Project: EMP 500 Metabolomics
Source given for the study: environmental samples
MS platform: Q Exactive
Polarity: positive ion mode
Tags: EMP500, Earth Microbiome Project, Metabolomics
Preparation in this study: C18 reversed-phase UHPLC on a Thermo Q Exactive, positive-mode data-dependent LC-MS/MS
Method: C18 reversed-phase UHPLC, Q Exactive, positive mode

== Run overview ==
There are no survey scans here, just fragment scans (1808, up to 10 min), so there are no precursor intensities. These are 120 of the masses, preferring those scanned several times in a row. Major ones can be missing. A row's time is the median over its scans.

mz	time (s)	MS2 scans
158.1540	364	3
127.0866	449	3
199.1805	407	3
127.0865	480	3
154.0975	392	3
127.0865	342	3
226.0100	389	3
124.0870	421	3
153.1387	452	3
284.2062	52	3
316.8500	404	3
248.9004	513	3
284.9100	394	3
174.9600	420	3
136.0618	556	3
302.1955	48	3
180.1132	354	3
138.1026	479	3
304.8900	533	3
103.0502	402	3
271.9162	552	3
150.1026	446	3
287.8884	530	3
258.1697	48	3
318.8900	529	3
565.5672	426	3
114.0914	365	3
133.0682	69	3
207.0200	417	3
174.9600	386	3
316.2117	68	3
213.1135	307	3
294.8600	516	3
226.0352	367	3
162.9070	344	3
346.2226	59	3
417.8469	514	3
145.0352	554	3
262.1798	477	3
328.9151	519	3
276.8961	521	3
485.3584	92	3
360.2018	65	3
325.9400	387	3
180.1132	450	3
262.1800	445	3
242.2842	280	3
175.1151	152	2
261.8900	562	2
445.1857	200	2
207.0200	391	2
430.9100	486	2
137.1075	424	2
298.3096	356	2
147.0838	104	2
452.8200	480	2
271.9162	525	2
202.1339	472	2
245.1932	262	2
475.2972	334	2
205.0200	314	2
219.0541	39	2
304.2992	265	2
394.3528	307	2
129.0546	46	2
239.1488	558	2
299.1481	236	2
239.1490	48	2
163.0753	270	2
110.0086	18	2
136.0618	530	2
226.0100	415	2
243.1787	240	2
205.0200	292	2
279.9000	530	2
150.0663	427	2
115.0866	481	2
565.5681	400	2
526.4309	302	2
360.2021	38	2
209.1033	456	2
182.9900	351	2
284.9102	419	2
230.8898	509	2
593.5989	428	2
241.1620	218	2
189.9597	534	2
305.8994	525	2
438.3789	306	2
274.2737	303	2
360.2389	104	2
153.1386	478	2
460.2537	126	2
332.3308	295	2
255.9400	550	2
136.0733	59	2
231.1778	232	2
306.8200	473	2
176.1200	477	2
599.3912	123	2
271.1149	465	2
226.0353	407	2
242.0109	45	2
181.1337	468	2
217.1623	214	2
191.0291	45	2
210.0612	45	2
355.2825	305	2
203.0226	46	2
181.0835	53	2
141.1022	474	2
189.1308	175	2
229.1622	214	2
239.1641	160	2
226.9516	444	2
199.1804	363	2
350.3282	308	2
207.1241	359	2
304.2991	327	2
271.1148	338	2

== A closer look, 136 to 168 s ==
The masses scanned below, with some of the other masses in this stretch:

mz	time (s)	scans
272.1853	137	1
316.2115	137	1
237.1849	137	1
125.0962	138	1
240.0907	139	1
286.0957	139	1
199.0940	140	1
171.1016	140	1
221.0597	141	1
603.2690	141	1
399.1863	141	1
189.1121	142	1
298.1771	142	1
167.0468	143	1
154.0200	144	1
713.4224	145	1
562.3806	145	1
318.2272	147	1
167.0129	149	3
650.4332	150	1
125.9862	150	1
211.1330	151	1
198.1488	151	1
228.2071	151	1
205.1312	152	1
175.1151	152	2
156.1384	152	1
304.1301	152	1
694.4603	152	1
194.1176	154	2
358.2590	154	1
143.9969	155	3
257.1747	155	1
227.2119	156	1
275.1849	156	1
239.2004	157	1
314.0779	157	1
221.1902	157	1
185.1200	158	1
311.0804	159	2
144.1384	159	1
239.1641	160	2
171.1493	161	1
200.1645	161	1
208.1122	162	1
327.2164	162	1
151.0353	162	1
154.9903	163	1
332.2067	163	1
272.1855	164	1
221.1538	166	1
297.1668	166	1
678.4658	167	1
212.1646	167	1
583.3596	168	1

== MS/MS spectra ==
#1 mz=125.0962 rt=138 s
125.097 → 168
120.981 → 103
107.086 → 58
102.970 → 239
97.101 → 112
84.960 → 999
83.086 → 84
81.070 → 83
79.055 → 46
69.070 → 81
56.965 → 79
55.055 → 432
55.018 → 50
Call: Ion C8H13O+, likely [M+H]+ of C8H12O; structure open. Some main peaks are unassigned, so the spectrum may be mixed.

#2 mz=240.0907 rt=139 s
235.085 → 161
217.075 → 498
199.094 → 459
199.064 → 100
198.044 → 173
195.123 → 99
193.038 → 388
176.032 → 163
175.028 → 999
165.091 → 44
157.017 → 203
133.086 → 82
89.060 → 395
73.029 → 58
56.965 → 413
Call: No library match. No formula scored well. Losses from the precursor: C3H6 to 198.044. Fragments with one fitting formula: 133.086 C6H13O3+, 89.060 C4H9O2+, 73.029 C3H5O2+. Possible markers: 89.060 (polyethylene glycol unit).

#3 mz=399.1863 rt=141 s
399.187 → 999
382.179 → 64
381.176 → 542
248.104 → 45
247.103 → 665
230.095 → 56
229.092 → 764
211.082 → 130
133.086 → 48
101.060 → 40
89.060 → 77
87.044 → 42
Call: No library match. Formula candidates: C17H27N4O7+, score 0.25. Losses from the precursor: H2O to 381.176. Fragments with one fitting formula: 133.086 C6H13O3+, 101.060 C5H9O2+, 89.060 C4H9O2+, 87.044 C4H7O2+.

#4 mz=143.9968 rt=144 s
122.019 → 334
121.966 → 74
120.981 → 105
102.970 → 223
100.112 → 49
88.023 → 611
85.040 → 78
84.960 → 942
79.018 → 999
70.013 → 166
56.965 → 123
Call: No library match. No formula scored well. Fragments with one fitting formula: 79.018 C5H3O+.

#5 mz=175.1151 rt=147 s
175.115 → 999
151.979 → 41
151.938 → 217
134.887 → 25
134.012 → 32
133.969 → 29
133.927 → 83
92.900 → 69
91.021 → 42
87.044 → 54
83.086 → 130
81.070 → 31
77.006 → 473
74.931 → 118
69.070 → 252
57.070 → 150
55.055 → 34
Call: Ion formula probably C9H19OS+. (p = 0.55).
Possible structures for C9H18OS [M+H]+ (probability): CCCCCCCCC=S=O (in silico) (0.13) | not listed (0.87)
Fragment ions: 55.055 C4H7+ | 57.070 C4H9+ | 69.070 C5H9+ | 77.006 C2H5OS+ | 81.070 C6H9+ | 83.086 C6H11+ | 91.021 C3H7OS+ | 175.115 C9H19OS+ (precursor)

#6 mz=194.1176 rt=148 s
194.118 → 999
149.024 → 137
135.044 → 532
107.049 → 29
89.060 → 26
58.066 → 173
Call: Ion C11H16NO2+, likely [M]+ of C11H16NO2; structure open. (p = 0.86).
Possible structures for C11H16NO2 [M]+ (probability): (4-carboxyphenyl)methyl-trimethylazanium, C[N+](C)(C)Cc1ccc(C(=O)O)cc1 (0.57) | (3-carboxyphenyl)methyl-trimethylazanium, C[N+](C)(C)Cc1cccc(C(=O)O)c1 (0.06) | not listed (0.37)
Fragment ions: 58.066 C3H8N+ | 107.049 C7H7O+ | 135.044 C8H7O2+ | 194.118 C11H16NO2+ (precursor)

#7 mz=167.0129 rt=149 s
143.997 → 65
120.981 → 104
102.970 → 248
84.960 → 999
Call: Reads as inorganic or metal-containing ion. (p = 0.80)

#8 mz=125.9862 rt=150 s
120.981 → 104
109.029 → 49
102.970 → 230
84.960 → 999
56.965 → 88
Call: Probably not a sample metabolite as such: calcium adduct ion, CaC3H4NO2+. (p = 0.65)

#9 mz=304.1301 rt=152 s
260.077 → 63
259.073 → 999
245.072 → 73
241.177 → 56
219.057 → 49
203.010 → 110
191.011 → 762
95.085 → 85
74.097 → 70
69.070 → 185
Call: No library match. No formula scored well. Losses from the precursor: C2H7N to 259.073. Fragments with one fitting formula: 95.085 C7H11+, 74.097 C4H12N+, 69.070 C5H9+.

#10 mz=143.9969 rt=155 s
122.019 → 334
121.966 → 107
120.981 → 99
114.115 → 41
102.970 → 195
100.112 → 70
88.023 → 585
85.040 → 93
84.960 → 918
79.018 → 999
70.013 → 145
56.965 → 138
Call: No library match. No formula scored well. Fragments with one fitting formula: 79.018 C5H3O+.

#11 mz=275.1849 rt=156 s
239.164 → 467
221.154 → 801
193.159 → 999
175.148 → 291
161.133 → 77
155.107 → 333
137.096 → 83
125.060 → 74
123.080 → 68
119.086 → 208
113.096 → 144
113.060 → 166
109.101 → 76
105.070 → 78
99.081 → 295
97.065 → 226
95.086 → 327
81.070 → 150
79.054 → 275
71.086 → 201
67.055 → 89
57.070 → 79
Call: Ion C14H27O5+, likely [M+H]+ of C14H26O5; structure open. (p = 0.96).
Fragment ions: 57.070 C4H9+ | 67.055 C5H7+ | 71.086 C5H11+ | 79.054 C6H7+ | 81.070 C6H9+ | 95.086 C7H11+ | 97.065 C6H9O+ | 99.081 C6H11O+ | 105.070 C8H9+ | 109.101 C8H13+ | 113.060 C6H9O2+ | 113.096 C7H13O+ | 119.086 C9H11+ | 123.080 C8H11O+ | 125.060 C7H9O2+ | 137.096 C9H13O+ | 155.107 C9H15O2+ | 161.133 C12H17+ | 175.148 C13H19+ | 193.159 C13H21O+ | 221.154 C14H21O2+ | 239.164 C14H23O3+

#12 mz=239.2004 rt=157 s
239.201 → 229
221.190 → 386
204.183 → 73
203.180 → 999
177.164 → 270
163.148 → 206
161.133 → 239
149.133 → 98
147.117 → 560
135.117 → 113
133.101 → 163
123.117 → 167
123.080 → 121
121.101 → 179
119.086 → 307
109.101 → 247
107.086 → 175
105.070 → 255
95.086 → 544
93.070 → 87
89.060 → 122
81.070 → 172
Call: Ion C15H27O2+, likely [M+H]+ of C15H26O2; structure open. (p = 0.95). Likely class: Prenol lipids.
Fragment ions: 81.070 C6H9+ | 93.070 C7H9+ | 95.086 C7H11+ | 105.070 C8H9+ | 107.086 C8H11+ | 109.101 C8H13+ | 119.086 C9H11+ | 121.101 C9H13+ | 123.080 C8H11O+ | 123.117 C9H15+ | 135.117 C10H15+ | 149.133 C11H17+ | 161.133 C12H17+ | 163.148 C12H19+ | 177.164 C13H21+ | 203.180 C15H23+ | 221.190 C15H25O+ | 239.201 C15H27O2+ (precursor)

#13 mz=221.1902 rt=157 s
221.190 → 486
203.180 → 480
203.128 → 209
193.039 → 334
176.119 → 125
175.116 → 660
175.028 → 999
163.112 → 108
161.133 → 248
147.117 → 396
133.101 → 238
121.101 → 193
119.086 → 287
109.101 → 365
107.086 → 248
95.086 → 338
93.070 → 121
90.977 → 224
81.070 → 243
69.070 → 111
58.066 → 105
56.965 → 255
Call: Elutes with scan 12, and together they fit one molecule, C15H26O2, as [M+H]+ there and [M+H-H2O]+ here. The ion is then C15H25O+.
Fragment ions: 69.070 C5H9+ | 81.070 C6H9+ | 93.070 C7H9+ | 95.086 C7H11+ | 107.086 C8H11+ | 109.101 C8H13+ | 119.086 C9H11+ | 121.101 C9H13+ | 133.101 C10H13+ | 147.117 C11H15+ | 161.133 C12H17+ | 163.112 C11H15O+ | 203.180 C15H23+ | 221.190 C15H25O+ (precursor)

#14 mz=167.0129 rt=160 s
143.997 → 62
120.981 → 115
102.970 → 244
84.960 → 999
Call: Reads as inorganic or metal-containing ion. (p = 0.80)

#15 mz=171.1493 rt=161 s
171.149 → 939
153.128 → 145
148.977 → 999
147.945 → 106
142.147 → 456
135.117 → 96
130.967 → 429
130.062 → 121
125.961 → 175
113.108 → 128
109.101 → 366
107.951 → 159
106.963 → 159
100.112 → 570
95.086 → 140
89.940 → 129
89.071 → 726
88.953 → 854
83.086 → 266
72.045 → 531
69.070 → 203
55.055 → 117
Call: Ion C9H19N2O+, likely [M+H]+ of C9H18N2O; structure open. (p = 0.88).
Possible structures for C9H18N2O [M+H]+ (probability): 3-Cyclohexyl-1,1-dimethylurea, CN(C)C(=O)NC1CCCCC1 (0.32) | 1-Cyclohexyl-3-ethylurea, CCNC(=O)NC1CCCCC1 (0.04) | not listed (0.64)
Fragment ions: 55.055 C4H7+ | 69.070 C5H9+ | 72.045 C3H6NO+ | 83.086 C6H11+ | 89.071 C3H9N2O+ | 95.086 C7H11+ | 100.112 C6H14N+ | 109.101 C8H13+ | 113.108 C6H13N2+ | 171.149 C9H19N2O+ (precursor)

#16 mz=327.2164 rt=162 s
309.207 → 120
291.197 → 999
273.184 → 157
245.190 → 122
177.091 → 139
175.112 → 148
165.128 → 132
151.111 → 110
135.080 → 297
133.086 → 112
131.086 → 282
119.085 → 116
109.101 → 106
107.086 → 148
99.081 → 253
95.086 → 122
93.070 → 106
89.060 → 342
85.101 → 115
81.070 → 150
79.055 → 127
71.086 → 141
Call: Composition C18H31O5+; not identified further. (p = 0.97).
Fragment ions: 71.086 C5H11+ | 79.055 C6H7+ | 81.070 C6H9+ | 85.101 C6H13+ | 93.070 C7H9+ | 95.086 C7H11+ | 99.081 C6H11O+ | 107.086 C8H11+ | 109.101 C8H13+ | 119.085 C9H11+ | 131.086 C10H11+ | 135.080 C9H11O+ | 165.128 C11H17O+ | 175.112 C12H15O+ | 177.091 C11H13O2+ | 245.190 C17H25O+ | 273.184 C18H25O2+ | 291.197 C18H27O3+ | 309.207 C18H29O4+

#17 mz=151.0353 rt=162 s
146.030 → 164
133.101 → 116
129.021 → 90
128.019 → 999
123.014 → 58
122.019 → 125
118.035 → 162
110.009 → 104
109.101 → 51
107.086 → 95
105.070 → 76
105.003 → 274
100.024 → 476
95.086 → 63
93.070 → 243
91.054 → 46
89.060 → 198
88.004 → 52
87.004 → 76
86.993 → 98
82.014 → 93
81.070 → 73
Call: Probably not a sample metabolite as such: magnesium adduct ion, MgC5H7N2O2+. (p = 0.79)

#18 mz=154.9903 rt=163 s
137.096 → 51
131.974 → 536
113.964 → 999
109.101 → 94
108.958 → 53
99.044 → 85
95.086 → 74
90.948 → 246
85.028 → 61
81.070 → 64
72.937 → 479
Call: Reads as inorganic or metal-containing ion. (p = 0.80)

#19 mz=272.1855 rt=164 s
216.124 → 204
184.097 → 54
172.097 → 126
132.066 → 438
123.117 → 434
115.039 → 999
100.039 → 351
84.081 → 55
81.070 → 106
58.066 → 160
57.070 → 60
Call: Ion C14H26NO4+, likely [M+H]+ of C14H25NO4; structure open. (p = 0.99). Likely class: Fatty Acyls.
Possible structures for C14H25NO4 [M+H]+ (probability): COC(=O)CCC(=O)N1C(C)(C)CC(O)CC1(C)C (in silico) (0.18) | COC(=O)CCC(=O)OC1CC(C)(C)NC(C)(C)C1 (0.03) | not listed (0.79)
Fragment ions: 57.070 C4H9+ | 58.066 C3H8N+ | 81.070 C6H9+ | 84.081 C5H10N+ | 100.039 C4H6NO2+ | 115.039 C5H7O3+ | 123.117 C9H15+ | 132.066 C5H10NO3+ | 172.097 C8H14NO3+ | 184.097 C9H14NO3+ | 216.124 C10H18NO4+

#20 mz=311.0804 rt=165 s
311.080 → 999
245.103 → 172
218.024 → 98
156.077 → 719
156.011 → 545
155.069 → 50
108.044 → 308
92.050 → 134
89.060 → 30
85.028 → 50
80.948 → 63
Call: Level 2: Sulfadimethoxine | C12H14N4O4S | [M+H]+ | COc1cc(NS(=O)(=O)c2ccc(N)cc2)nc(OC)n1. Belongs to Benzene and substituted derivatives.
Fragment ions: 92.050 C6H6N+ (*c1ccc(N)cc1) | 108.044 C6H6NO+ | 156.011 C6H6NO2S+ (*S(=O)(=O)c1ccc(N)cc1) | 156.077 C6H10N3O2+ (*Nc1cc(OC)nc(OC)n1) | 218.024 C6H8N3O4S+ (*S(=O)(=O)Nc1cc(OC)nc(OC)n1) | 245.103 C12H13N4O2+ | 311.080 C12H15N4O4S+ (precursor)

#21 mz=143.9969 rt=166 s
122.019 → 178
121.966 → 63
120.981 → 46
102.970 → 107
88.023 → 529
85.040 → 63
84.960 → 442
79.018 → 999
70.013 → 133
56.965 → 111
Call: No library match. No formula scored well. Fragments with one fitting formula: 79.018 C5H3O+.

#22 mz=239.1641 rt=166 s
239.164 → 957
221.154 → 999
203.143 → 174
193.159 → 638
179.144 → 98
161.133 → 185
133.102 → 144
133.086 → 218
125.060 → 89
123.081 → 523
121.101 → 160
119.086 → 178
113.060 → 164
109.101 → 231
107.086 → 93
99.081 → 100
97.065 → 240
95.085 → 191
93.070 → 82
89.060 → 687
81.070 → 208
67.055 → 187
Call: Appears at about the same time as scan 11, and together they fit one molecule, C14H26O5, as [M+H]+ there and [M+H-2H2O]+ here. That would make the ion C14H23O3+.
Fragment ions: 67.055 C5H7+ | 81.070 C6H9+ | 93.070 C7H9+ | 95.085 C7H11+ | 97.065 C6H9O+ | 99.081 C6H11O+ | 107.086 C8H11+ | 109.101 C8H13+ | 113.060 C6H9O2+ | 119.086 C9H11+ | 121.101 C9H13+ | 123.081 C8H11O+ | 125.060 C7H9O2+ | 133.102 C10H13+ | 179.144 C12H19O+ | 193.159 C13H21O+ | 203.143 C14H19O+ | 221.154 C14H21O2+ | 239.164 C14H23O3+ (precursor)

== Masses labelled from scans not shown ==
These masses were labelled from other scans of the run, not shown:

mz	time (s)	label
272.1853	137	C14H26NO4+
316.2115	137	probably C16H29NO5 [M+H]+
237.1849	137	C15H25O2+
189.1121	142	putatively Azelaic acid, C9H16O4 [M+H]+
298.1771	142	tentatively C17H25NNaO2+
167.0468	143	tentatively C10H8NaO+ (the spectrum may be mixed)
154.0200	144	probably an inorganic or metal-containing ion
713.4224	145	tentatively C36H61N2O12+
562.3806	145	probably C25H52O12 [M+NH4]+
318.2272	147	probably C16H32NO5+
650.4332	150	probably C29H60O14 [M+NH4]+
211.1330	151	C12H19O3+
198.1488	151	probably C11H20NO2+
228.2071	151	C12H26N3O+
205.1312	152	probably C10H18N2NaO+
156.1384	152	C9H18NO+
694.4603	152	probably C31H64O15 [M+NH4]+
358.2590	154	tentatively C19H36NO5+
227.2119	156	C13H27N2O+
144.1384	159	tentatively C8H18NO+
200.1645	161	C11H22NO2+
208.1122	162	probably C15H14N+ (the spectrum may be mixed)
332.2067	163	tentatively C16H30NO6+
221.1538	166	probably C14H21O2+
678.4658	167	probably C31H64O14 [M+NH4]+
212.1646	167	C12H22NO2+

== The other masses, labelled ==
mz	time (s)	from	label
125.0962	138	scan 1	probably C8H12O [M+H]+ (the spectrum may be mixed)
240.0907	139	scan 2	unknown
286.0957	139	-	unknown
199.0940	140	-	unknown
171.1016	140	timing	probably [M+H-H2O]+ of the molecule that gives 189.1121 (putatively Azelaic acid)
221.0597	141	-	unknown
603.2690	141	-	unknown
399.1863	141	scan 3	unknown
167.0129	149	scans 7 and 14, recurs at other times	probably an inorganic or metal-containing ion (perhaps background, or a peak's tail)
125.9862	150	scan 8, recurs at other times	probably a calcium adduct ion (perhaps background, or a peak's tail)
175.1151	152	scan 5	tentatively C9H19OS+
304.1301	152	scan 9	unknown
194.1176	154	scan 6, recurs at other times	probably C11H16NO2 [M]+ (perhaps background, or a peak's tail)
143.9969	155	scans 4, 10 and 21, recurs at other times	unknown (perhaps background, or a peak's tail)
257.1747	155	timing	probably [M+H-H2O]+ of the molecule that gives 275.1849 (C14H26O5)
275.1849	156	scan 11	probably C14H26O5 [M+H]+
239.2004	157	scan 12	probably C15H26O2 [M+H]+
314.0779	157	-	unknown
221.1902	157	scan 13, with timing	probably [M+H-H2O]+ of the molecule that gives 239.2004 (C15H26O2)
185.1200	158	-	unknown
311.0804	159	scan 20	putatively Sulfadimethoxine, C12H14N4O4S [M+H]+, often an added standard
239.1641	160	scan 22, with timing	probably [M+H-2H2O]+ of the molecule that gives 275.1849 (C14H26O5)
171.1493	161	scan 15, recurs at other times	probably C9H18N2O [M+H]+ (perhaps background, or a peak's tail)
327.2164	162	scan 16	C18H31O5+
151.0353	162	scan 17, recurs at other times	probably a magnesium adduct ion (perhaps background, or a peak's tail)
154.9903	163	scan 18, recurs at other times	probably an inorganic or metal-containing ion (perhaps background, or a peak's tail)
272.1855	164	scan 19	probably C14H25NO4 [M+H]+
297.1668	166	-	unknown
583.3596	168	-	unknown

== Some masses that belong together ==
- At 142 s, 2 masses probably come from one molecule, putatively Azelaic acid (C9H16O4): 189.1121 [M+H]+ and 171.1016 [M+H-H2O]+.
- At 156 s, 3 masses probably come from one molecule, C14H26O5: 275.1849 [M+H]+, 257.1747 [M+H-H2O]+ and 239.1641 [M+H-2H2O]+.
- At 157 s, 2 masses probably come from one molecule, C15H26O2: 239.2004 [M+H]+ and 221.1902 [M+H-H2O]+.